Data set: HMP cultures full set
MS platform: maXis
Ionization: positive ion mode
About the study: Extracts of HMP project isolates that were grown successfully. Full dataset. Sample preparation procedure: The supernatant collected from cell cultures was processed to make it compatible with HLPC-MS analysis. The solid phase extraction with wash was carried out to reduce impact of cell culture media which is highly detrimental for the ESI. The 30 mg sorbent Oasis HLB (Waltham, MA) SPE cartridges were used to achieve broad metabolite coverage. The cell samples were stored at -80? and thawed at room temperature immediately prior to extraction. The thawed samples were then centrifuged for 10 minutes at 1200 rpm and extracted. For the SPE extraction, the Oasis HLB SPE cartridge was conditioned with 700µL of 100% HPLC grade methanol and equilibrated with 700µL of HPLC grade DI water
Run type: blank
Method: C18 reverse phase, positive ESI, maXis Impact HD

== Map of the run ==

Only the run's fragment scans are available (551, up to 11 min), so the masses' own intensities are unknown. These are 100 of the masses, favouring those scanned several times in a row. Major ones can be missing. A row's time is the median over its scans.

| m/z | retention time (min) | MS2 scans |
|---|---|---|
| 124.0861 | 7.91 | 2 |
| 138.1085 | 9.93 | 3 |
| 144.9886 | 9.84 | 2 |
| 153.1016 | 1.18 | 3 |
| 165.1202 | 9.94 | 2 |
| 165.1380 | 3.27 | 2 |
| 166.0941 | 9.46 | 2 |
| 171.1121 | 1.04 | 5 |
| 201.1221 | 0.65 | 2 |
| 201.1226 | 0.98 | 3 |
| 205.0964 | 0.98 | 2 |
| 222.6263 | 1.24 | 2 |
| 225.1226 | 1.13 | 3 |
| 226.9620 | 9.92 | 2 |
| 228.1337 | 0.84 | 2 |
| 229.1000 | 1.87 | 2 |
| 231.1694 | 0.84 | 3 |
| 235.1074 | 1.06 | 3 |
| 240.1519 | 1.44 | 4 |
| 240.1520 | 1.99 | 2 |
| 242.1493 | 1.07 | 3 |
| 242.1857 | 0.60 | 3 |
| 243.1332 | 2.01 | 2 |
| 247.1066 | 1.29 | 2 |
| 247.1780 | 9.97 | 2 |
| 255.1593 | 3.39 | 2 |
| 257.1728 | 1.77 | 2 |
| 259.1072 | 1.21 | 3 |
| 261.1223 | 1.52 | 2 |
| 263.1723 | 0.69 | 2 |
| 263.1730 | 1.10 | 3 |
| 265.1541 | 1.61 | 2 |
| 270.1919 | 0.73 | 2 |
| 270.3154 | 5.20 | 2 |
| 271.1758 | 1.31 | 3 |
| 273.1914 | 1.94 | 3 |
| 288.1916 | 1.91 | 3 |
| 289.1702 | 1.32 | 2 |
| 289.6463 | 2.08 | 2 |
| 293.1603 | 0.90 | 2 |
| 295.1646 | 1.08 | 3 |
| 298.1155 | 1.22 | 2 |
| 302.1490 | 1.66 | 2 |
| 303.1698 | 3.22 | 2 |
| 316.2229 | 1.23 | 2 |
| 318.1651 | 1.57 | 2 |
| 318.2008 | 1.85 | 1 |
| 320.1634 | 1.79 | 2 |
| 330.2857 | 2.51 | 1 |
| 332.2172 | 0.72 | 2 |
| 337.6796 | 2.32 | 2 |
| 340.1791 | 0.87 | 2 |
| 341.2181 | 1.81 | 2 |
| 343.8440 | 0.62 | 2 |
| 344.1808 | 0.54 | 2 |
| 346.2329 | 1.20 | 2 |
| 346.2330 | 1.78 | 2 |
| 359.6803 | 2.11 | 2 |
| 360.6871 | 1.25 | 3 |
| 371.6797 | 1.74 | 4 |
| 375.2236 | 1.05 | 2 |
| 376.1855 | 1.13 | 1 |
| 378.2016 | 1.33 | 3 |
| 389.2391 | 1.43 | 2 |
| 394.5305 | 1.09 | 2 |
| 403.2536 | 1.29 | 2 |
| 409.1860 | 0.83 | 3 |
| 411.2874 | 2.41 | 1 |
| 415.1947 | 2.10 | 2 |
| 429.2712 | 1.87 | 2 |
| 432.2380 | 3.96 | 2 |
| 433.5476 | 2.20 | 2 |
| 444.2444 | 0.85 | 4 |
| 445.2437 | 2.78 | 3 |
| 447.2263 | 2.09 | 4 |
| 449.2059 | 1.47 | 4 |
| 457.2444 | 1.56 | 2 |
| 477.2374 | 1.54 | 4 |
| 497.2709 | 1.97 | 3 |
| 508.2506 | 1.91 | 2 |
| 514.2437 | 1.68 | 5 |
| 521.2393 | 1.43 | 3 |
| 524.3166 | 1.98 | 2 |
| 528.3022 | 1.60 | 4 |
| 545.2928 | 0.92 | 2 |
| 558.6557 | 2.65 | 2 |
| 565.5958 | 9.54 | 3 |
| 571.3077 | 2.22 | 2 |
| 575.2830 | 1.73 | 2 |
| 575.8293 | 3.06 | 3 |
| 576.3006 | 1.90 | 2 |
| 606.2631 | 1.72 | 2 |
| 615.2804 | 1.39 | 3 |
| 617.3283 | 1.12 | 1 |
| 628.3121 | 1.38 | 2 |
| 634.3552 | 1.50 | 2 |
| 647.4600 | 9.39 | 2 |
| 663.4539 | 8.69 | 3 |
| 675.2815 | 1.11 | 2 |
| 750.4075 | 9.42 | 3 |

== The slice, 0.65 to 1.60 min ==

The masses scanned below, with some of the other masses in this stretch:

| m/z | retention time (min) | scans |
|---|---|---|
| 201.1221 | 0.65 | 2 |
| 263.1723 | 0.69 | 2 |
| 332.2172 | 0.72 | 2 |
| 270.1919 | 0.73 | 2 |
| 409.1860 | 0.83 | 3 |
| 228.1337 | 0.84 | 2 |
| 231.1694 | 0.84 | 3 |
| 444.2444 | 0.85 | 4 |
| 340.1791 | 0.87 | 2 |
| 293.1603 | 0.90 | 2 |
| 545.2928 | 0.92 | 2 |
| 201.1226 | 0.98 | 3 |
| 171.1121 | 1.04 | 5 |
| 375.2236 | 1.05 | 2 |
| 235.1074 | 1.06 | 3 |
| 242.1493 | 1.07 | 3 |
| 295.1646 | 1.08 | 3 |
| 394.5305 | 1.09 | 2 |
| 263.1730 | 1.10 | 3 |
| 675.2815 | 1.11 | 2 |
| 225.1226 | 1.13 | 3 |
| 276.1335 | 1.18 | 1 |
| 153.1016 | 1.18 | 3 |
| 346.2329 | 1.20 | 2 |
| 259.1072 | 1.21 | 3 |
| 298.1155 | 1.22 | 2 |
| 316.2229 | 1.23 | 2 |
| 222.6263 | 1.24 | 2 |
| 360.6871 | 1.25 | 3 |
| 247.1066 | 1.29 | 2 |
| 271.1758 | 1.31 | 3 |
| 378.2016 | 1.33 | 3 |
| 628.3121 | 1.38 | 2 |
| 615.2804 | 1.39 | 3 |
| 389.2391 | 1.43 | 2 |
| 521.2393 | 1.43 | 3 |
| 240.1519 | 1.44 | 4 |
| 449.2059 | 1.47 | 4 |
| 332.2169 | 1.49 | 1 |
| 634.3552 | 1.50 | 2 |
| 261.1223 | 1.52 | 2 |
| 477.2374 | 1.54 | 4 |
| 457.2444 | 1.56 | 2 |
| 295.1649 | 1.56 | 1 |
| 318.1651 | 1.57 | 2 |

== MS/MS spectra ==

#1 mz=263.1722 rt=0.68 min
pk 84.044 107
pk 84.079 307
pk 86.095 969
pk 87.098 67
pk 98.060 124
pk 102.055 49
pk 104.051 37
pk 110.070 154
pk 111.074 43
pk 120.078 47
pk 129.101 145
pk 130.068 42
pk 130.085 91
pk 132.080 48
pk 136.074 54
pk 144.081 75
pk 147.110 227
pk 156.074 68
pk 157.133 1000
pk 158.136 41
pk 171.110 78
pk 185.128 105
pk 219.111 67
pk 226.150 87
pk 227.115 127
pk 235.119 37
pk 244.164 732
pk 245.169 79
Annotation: Fragments with one fitting formula: 86.095 C5H12N+, 84.079 C5H10N+, 84.044 C4H6NO+.

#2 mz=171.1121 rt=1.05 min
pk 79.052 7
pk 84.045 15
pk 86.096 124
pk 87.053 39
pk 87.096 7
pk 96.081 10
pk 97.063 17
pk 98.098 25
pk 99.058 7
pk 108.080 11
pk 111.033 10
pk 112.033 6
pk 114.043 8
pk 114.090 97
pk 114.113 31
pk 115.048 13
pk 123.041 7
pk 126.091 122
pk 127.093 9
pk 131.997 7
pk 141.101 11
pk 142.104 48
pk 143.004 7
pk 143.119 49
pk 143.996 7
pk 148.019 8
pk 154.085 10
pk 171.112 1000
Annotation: C8H15N2O2+; most likely C8H14N2O2 as [M+H]+. No structure assigned. Likely class: Carboxylic acids and derivatives.
Candidates for C8H14N2O2 [M+H]+, with the chance of each:
3-(2-methylpropyl)piperazine-2,5-dione, CC(C)CC1NC(=O)CNC1=O 0.35
CCC(C)C1NC(=O)CNC1=O 0.15
none of these 0.50

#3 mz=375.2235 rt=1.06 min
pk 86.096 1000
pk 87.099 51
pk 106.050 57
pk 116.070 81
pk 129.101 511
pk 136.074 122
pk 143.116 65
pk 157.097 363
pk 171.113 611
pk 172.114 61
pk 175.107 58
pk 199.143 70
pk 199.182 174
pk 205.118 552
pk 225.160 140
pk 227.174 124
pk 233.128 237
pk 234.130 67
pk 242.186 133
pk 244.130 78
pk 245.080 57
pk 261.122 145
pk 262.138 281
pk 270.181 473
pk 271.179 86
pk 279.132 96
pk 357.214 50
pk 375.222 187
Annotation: C16H31N4O6+; most likely C16H30N4O6 as [M+H]+. No structure assigned. Likely class: Polypeptides.

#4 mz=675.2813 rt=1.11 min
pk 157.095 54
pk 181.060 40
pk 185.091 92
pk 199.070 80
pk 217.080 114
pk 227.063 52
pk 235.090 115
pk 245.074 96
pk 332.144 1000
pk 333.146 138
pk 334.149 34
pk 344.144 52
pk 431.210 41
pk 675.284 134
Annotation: C27H43N6O14+; most likely C27H42N6O14 as [M+H]+. No structure assigned. Likely class: Polypeptides.

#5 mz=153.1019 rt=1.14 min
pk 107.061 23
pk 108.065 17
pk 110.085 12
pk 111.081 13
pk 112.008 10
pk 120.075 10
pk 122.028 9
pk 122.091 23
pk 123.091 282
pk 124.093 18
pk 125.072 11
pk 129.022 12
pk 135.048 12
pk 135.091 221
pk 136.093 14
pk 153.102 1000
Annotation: C8H13N2O+; most likely C8H12N2O as [M+H]+. No structure assigned.

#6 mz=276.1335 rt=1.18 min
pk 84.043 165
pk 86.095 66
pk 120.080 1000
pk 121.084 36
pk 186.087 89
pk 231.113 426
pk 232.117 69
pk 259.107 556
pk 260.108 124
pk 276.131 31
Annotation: Peaks explained: 259.107 C14H15N2O3+, 231.113 C13H15N2O2+, 186.087 C7H12N3O3+, 120.080 C8H10N+, 86.095 C5H12N+, 84.043 C4H6NO+. Ion formula C14H18N3O3+; adduct and structure open. Likely class: Carboxylic acids and derivatives.

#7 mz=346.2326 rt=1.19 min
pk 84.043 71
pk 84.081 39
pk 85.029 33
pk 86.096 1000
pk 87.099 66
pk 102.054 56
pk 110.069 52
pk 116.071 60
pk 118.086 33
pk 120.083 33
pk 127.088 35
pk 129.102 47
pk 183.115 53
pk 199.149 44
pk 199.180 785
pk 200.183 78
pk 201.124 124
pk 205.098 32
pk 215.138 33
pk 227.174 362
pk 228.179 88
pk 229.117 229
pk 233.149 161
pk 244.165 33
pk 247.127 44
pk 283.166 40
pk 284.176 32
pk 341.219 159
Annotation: C16H32N3O5+; most likely C16H31N3O5 as [M+H]+. No structure assigned.

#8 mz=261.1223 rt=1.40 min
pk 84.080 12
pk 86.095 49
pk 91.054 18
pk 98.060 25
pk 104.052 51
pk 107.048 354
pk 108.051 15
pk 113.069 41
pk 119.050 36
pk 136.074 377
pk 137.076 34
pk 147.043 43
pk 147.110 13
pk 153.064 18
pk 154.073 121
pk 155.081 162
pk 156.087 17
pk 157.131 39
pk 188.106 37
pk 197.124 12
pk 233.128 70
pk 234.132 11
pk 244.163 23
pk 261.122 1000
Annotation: Fragment formulas: 233.128 C13H17N2O2+, 188.106 C12H14NO+, 155.081 C7H11N2O2+, 147.043 C9H7O2+, 136.074 C8H10NO+, 107.048 C7H7O+. Tentative: cyclo(tyrosyl-prolyl) (C14H16N2O3, [M+H]+), O=C1C(Cc2ccc(O)cc2)N=C(O)C2CCCN12, or a close isomer. Compound class: Organic acids and derivatives > Carboxylic acids and derivatives.

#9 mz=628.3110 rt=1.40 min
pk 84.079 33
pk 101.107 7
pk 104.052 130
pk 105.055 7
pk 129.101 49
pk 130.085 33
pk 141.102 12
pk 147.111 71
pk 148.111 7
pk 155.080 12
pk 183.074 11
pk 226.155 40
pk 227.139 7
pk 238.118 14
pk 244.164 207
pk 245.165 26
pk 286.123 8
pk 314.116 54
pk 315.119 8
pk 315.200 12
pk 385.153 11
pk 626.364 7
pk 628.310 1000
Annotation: Assigned ions: 244.164 C11H22N3O3+, 226.155 C11H20N3O2+, 130.085 C6H12NO2+, 129.101 C6H13N2O+, 104.052 C4H10NS+, 84.079 C5H10N+. C27H46N7O8S+; most likely C27H45N7O8S as [M+H]+. No structure assigned. Likely class: Polypeptides.
Candidates for C27H45N7O8S [M+H]+, with the chance of each:
CSCCC(NC(=O)C(C)NC(=O)C1CCC(=O)N1)C(=O)NC(C)C(=O)N1CCCC1C(=O)NC(CCCCN)C(=O)O (in silico) 0.20
none of these 0.80

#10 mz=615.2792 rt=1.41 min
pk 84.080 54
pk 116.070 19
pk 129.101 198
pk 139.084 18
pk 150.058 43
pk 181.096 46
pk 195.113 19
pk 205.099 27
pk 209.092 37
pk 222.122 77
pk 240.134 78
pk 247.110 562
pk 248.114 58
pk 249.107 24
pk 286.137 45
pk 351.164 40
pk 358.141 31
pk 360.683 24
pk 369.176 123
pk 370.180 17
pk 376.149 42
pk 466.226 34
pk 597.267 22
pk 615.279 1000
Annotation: Assigned ions: 369.176 C16H25N4O6+, 240.134 C11H18N3O3+, 222.122 C11H16N3O2+. C26H43N6O9S+; most likely C26H42N6O9S as [M+H]+. No structure assigned. Likely class: Polypeptides.
Candidates for C26H42N6O9S [M+H]+, with the chance of each:
CSCCC(NC(=O)C1CCCN1C(=O)C(CCC(=O)O)NC(=O)C(CCCCN)NC(=O)C1CCC(=O)N1)C(=O)O (in silico) 0.23
none of these 0.77

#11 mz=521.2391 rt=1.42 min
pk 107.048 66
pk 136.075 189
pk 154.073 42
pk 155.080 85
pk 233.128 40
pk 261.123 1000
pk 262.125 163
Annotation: Fragment formulas: 261.123 C14H17N2O3+, 155.080 C7H11N2O2+, 136.075 C8H10NO+. Ion formula C28H33N4O6+; adduct and structure open. Likely class: Carboxylic acids and derivatives.

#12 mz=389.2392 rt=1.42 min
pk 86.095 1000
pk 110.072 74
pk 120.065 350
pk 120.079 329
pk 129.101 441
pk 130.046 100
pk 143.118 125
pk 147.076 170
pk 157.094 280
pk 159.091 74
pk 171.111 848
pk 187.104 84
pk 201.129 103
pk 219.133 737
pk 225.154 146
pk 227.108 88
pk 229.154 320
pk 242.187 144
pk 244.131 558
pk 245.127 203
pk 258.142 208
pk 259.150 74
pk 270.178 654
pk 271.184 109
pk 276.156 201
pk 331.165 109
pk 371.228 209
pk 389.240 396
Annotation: Assigned ions: 219.133 C9H19N2O4+, 171.111 C8H15N2O2+, 129.101 C6H13N2O+, 86.095 C5H12N+. C17H33N4O6+; most likely C17H32N4O6 as [M+H]+. No structure assigned. Likely class: Polypeptides.

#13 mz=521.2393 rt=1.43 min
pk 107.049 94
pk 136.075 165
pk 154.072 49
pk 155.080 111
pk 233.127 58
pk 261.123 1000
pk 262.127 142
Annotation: Peaks explained: 261.123 C14H17N2O3+, 136.075 C8H10NO+. Ion formula C28H33N4O6+; adduct and structure open. Likely class: Carboxylic acids and derivatives.

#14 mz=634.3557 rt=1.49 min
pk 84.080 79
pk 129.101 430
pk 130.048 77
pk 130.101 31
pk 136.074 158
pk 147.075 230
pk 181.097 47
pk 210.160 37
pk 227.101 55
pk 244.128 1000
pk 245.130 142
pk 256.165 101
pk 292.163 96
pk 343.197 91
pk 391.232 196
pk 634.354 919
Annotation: Fragments: 343.197 C15H27N4O5+, 256.165 C12H22N3O3+, 181.097 C9H13N2O2+, 147.075 C5H11N2O3+, 129.101 C6H13N2O+, 84.080 C5H10N+. C30H48N7O8+; most likely C30H47N7O8 as [M+H]+. No structure assigned. Likely class: Carboxylic acids and derivatives.
Candidates for C30H47N7O8 [M+H]+, with the chance of each:
CC(C)C(NC(=O)C(CCCCN)NC(=O)C(N)Cc1ccc(O)cc1)C(=O)N1CCCC1C(=O)NC(CCC(N)=O)C(=O)O (in silico) 0.21
CC(C)C(NC(=O)C(Cc1ccc(O)cc1)NC(=O)C(N)CCCCN)C(=O)N1CCCC1C(=O)NC(CCC(N)=O)C(=O)O (in silico) 0.04
none of these 0.75

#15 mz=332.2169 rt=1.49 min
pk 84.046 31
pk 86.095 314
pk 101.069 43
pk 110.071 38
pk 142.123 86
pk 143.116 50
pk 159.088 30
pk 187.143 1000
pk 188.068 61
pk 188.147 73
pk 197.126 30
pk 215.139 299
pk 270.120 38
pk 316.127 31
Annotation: Fragments: 215.139 C10H19N2O3+, 187.143 C9H19N2O2+, 86.095 C5H12N+. C15H30N3O5+; most likely C15H29N3O5 as [M+H]+. No structure assigned.
Candidates for C15H29N3O5 [M+H]+, with the chance of each:
Thr-Leu-Val, CC(C)CC(NC(=O)C(N)C(C)O)C(=O)NC(C(=O)O)C(C)C 0.16
Thr-Ile-Val, CCC(C)C(NC(=O)C(N)C(C)O)C(=O)NC(C(=O)O)C(C)C 0.11
none of these 0.73

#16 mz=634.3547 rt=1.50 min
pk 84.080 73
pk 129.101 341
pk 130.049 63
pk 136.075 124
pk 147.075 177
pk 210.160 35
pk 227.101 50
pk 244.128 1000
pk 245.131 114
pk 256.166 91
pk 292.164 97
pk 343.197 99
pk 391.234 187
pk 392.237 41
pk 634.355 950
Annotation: Assigned ions: 147.075 C5H11N2O3+, 136.075 C8H10NO+, 129.101 C6H13N2O+. C30H48N7O8+; most likely C30H47N7O8 as [M+H]+. No structure assigned. Likely class: Carboxylic acids and derivatives.
Candidates for C30H47N7O8 [M+H]+, with the chance of each:
CC(C)C(NC(=O)C(CCCCN)NC(=O)C(N)Cc1ccc(O)cc1)C(=O)N1CCCC1C(=O)NC(CCC(N)=O)C(=O)O (in silico) 0.21
CC(C)C(NC(=O)C(Cc1ccc(O)cc1)NC(=O)C(N)CCCCN)C(=O)N1CCCC1C(=O)NC(CCC(N)=O)C(=O)O (in silico) 0.04
none of these 0.75

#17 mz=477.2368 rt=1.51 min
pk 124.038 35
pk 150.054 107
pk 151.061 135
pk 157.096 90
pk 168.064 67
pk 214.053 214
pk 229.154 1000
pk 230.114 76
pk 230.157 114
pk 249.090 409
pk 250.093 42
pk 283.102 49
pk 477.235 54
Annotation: Fragment formulas: 229.154 C11H21N2O3+, 214.053 C9H12NO3S+, 151.061 C6H7N4O+. C20H37N4O7S+; most likely C20H36N4O7S as [M+H]+. No structure assigned. Likely class: Polypeptides.
Candidates for C20H36N4O7S [M+H]+, with the chance of each:
CCC(C)C(NC(=O)C1CCCN1C(=O)C(CCS(C)=O)NC(=O)C(N)C(C)O)C(=O)O (in silico) 0.08
CC(C)CC(NC(=O)C1CCCN1C(=O)C(CCS(C)=O)NC(=O)C(N)C(C)O)C(=O)O (in silico) 0.03
none of these 0.89

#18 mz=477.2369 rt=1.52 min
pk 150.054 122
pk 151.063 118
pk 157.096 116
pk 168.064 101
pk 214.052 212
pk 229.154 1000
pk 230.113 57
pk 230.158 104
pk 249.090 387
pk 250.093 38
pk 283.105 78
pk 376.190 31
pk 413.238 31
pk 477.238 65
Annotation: Fragments: 229.154 C11H21N2O3+, 214.052 C9H12NO3S+, 150.054 C8H8NO2+. C20H37N4O7S+; most likely C20H36N4O7S as [M+H]+. No structure assigned. Likely class: Polypeptides.
Candidates for C20H36N4O7S [M+H]+, with the chance of each:
CCC(C)C(NC(=O)C1CCCN1C(=O)C(CCS(C)=O)NC(=O)C(N)C(C)O)C(=O)O (in silico) 0.08
CC(C)CC(NC(=O)C1CCCN1C(=O)C(CCS(C)=O)NC(=O)C(N)C(C)O)C(=O)O (in silico) 0.03
none of these 0.89

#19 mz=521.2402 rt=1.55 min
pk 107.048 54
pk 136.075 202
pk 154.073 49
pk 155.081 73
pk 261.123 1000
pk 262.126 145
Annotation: Peaks explained: 261.123 C14H17N2O3+, 155.081 C7H11N2O2+, 136.075 C8H10NO+. Ion formula C28H33N4O6+; adduct and structure open. Likely class: Carboxylic acids and derivatives.

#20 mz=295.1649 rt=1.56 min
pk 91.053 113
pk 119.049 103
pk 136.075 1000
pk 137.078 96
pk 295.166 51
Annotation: Assigned ions: 136.075 C8H10NO+, 119.049 C8H7O+, 91.053 C7H7+. Putatively H-Tyr-Leu-OH (C15H22N2O4, [M+H]+): c1cc(CC(N)C(=O)NC(CC(C)C)C(=O)O)ccc1O Ambiguous: H-Tyr-Ile-OH (CCC(C)C(NC(=O)C(N)Cc1ccc(O)cc1)C(=O)O) fits too. Compound class: Organic acids and derivatives / Carboxylic acids and derivatives.

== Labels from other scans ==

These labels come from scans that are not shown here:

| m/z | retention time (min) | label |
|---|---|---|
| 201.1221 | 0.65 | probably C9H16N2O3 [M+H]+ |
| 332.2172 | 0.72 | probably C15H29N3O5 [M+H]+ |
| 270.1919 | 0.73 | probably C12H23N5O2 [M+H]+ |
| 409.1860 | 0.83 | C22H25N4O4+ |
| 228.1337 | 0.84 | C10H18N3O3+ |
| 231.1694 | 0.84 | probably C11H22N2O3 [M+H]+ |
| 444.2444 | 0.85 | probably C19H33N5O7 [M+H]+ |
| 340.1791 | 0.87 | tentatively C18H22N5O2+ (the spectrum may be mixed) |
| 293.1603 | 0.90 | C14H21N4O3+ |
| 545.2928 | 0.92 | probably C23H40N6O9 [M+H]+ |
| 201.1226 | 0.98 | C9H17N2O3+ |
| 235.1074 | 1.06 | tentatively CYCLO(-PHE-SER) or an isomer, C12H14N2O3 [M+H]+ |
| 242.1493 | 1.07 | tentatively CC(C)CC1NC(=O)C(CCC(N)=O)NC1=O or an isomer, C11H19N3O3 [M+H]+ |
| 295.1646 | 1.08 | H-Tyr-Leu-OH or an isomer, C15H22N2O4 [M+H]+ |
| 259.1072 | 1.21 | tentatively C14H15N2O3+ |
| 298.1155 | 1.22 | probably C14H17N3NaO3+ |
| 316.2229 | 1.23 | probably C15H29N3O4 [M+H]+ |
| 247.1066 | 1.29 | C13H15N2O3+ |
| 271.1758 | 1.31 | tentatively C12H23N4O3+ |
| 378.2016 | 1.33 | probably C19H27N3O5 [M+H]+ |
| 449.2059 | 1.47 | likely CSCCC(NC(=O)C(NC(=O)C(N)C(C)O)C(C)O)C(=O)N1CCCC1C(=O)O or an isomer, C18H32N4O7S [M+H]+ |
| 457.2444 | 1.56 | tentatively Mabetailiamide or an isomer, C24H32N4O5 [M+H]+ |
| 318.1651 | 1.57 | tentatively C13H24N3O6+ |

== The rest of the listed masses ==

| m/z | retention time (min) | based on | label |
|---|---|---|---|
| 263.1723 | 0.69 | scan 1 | unknown |
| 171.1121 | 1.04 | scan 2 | probably C8H14N2O2 [M+H]+ |
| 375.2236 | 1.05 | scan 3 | probably C16H30N4O6 [M+H]+ |
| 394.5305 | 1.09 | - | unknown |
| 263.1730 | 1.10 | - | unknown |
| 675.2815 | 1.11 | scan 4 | probably C27H42N6O14 [M+H]+ |
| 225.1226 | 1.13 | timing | probably [M+H-NH3]+ of the molecule that gives 242.1493 (tentatively CC(C)CC1NC(=O)C(CCC(N)=O)NC1=O or an isomer) |
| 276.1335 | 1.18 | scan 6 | C14H18N3O3+ |
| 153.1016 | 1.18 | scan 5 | probably C8H12N2O [M+H]+ |
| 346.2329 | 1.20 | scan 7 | probably C16H31N3O5 [M+H]+ |
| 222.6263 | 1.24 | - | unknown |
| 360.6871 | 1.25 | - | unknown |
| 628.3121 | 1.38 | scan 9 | probably C27H45N7O8S [M+H]+ |
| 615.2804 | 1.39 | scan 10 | probably C26H42N6O9S [M+H]+ |
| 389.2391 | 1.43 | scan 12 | probably C17H32N4O6 [M+H]+ |
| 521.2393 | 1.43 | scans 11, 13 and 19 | C28H33N4O6+ |
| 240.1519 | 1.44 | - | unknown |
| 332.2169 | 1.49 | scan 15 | probably C15H29N3O5 [M+H]+ |
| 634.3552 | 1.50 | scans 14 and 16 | probably C30H47N7O8 [M+H]+ |
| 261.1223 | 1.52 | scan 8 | tentatively cyclo(tyrosyl-prolyl) or an isomer, C14H16N2O3 [M+H]+ |
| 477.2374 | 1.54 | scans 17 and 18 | probably C20H36N4O7S [M+H]+ |
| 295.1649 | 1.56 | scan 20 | putatively H-Tyr-Leu-OH or an isomer, C15H22N2O4 [M+H]+ |

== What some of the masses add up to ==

- At 1.07 min, 2 masses probably come from one molecule, tentatively CC(C)CC1NC(=O)C(CCC(N)=O)NC1=O or an isomer (C11H19N3O3): 242.1493 [M+H]+ and 225.1226 [M+H-NH3]+.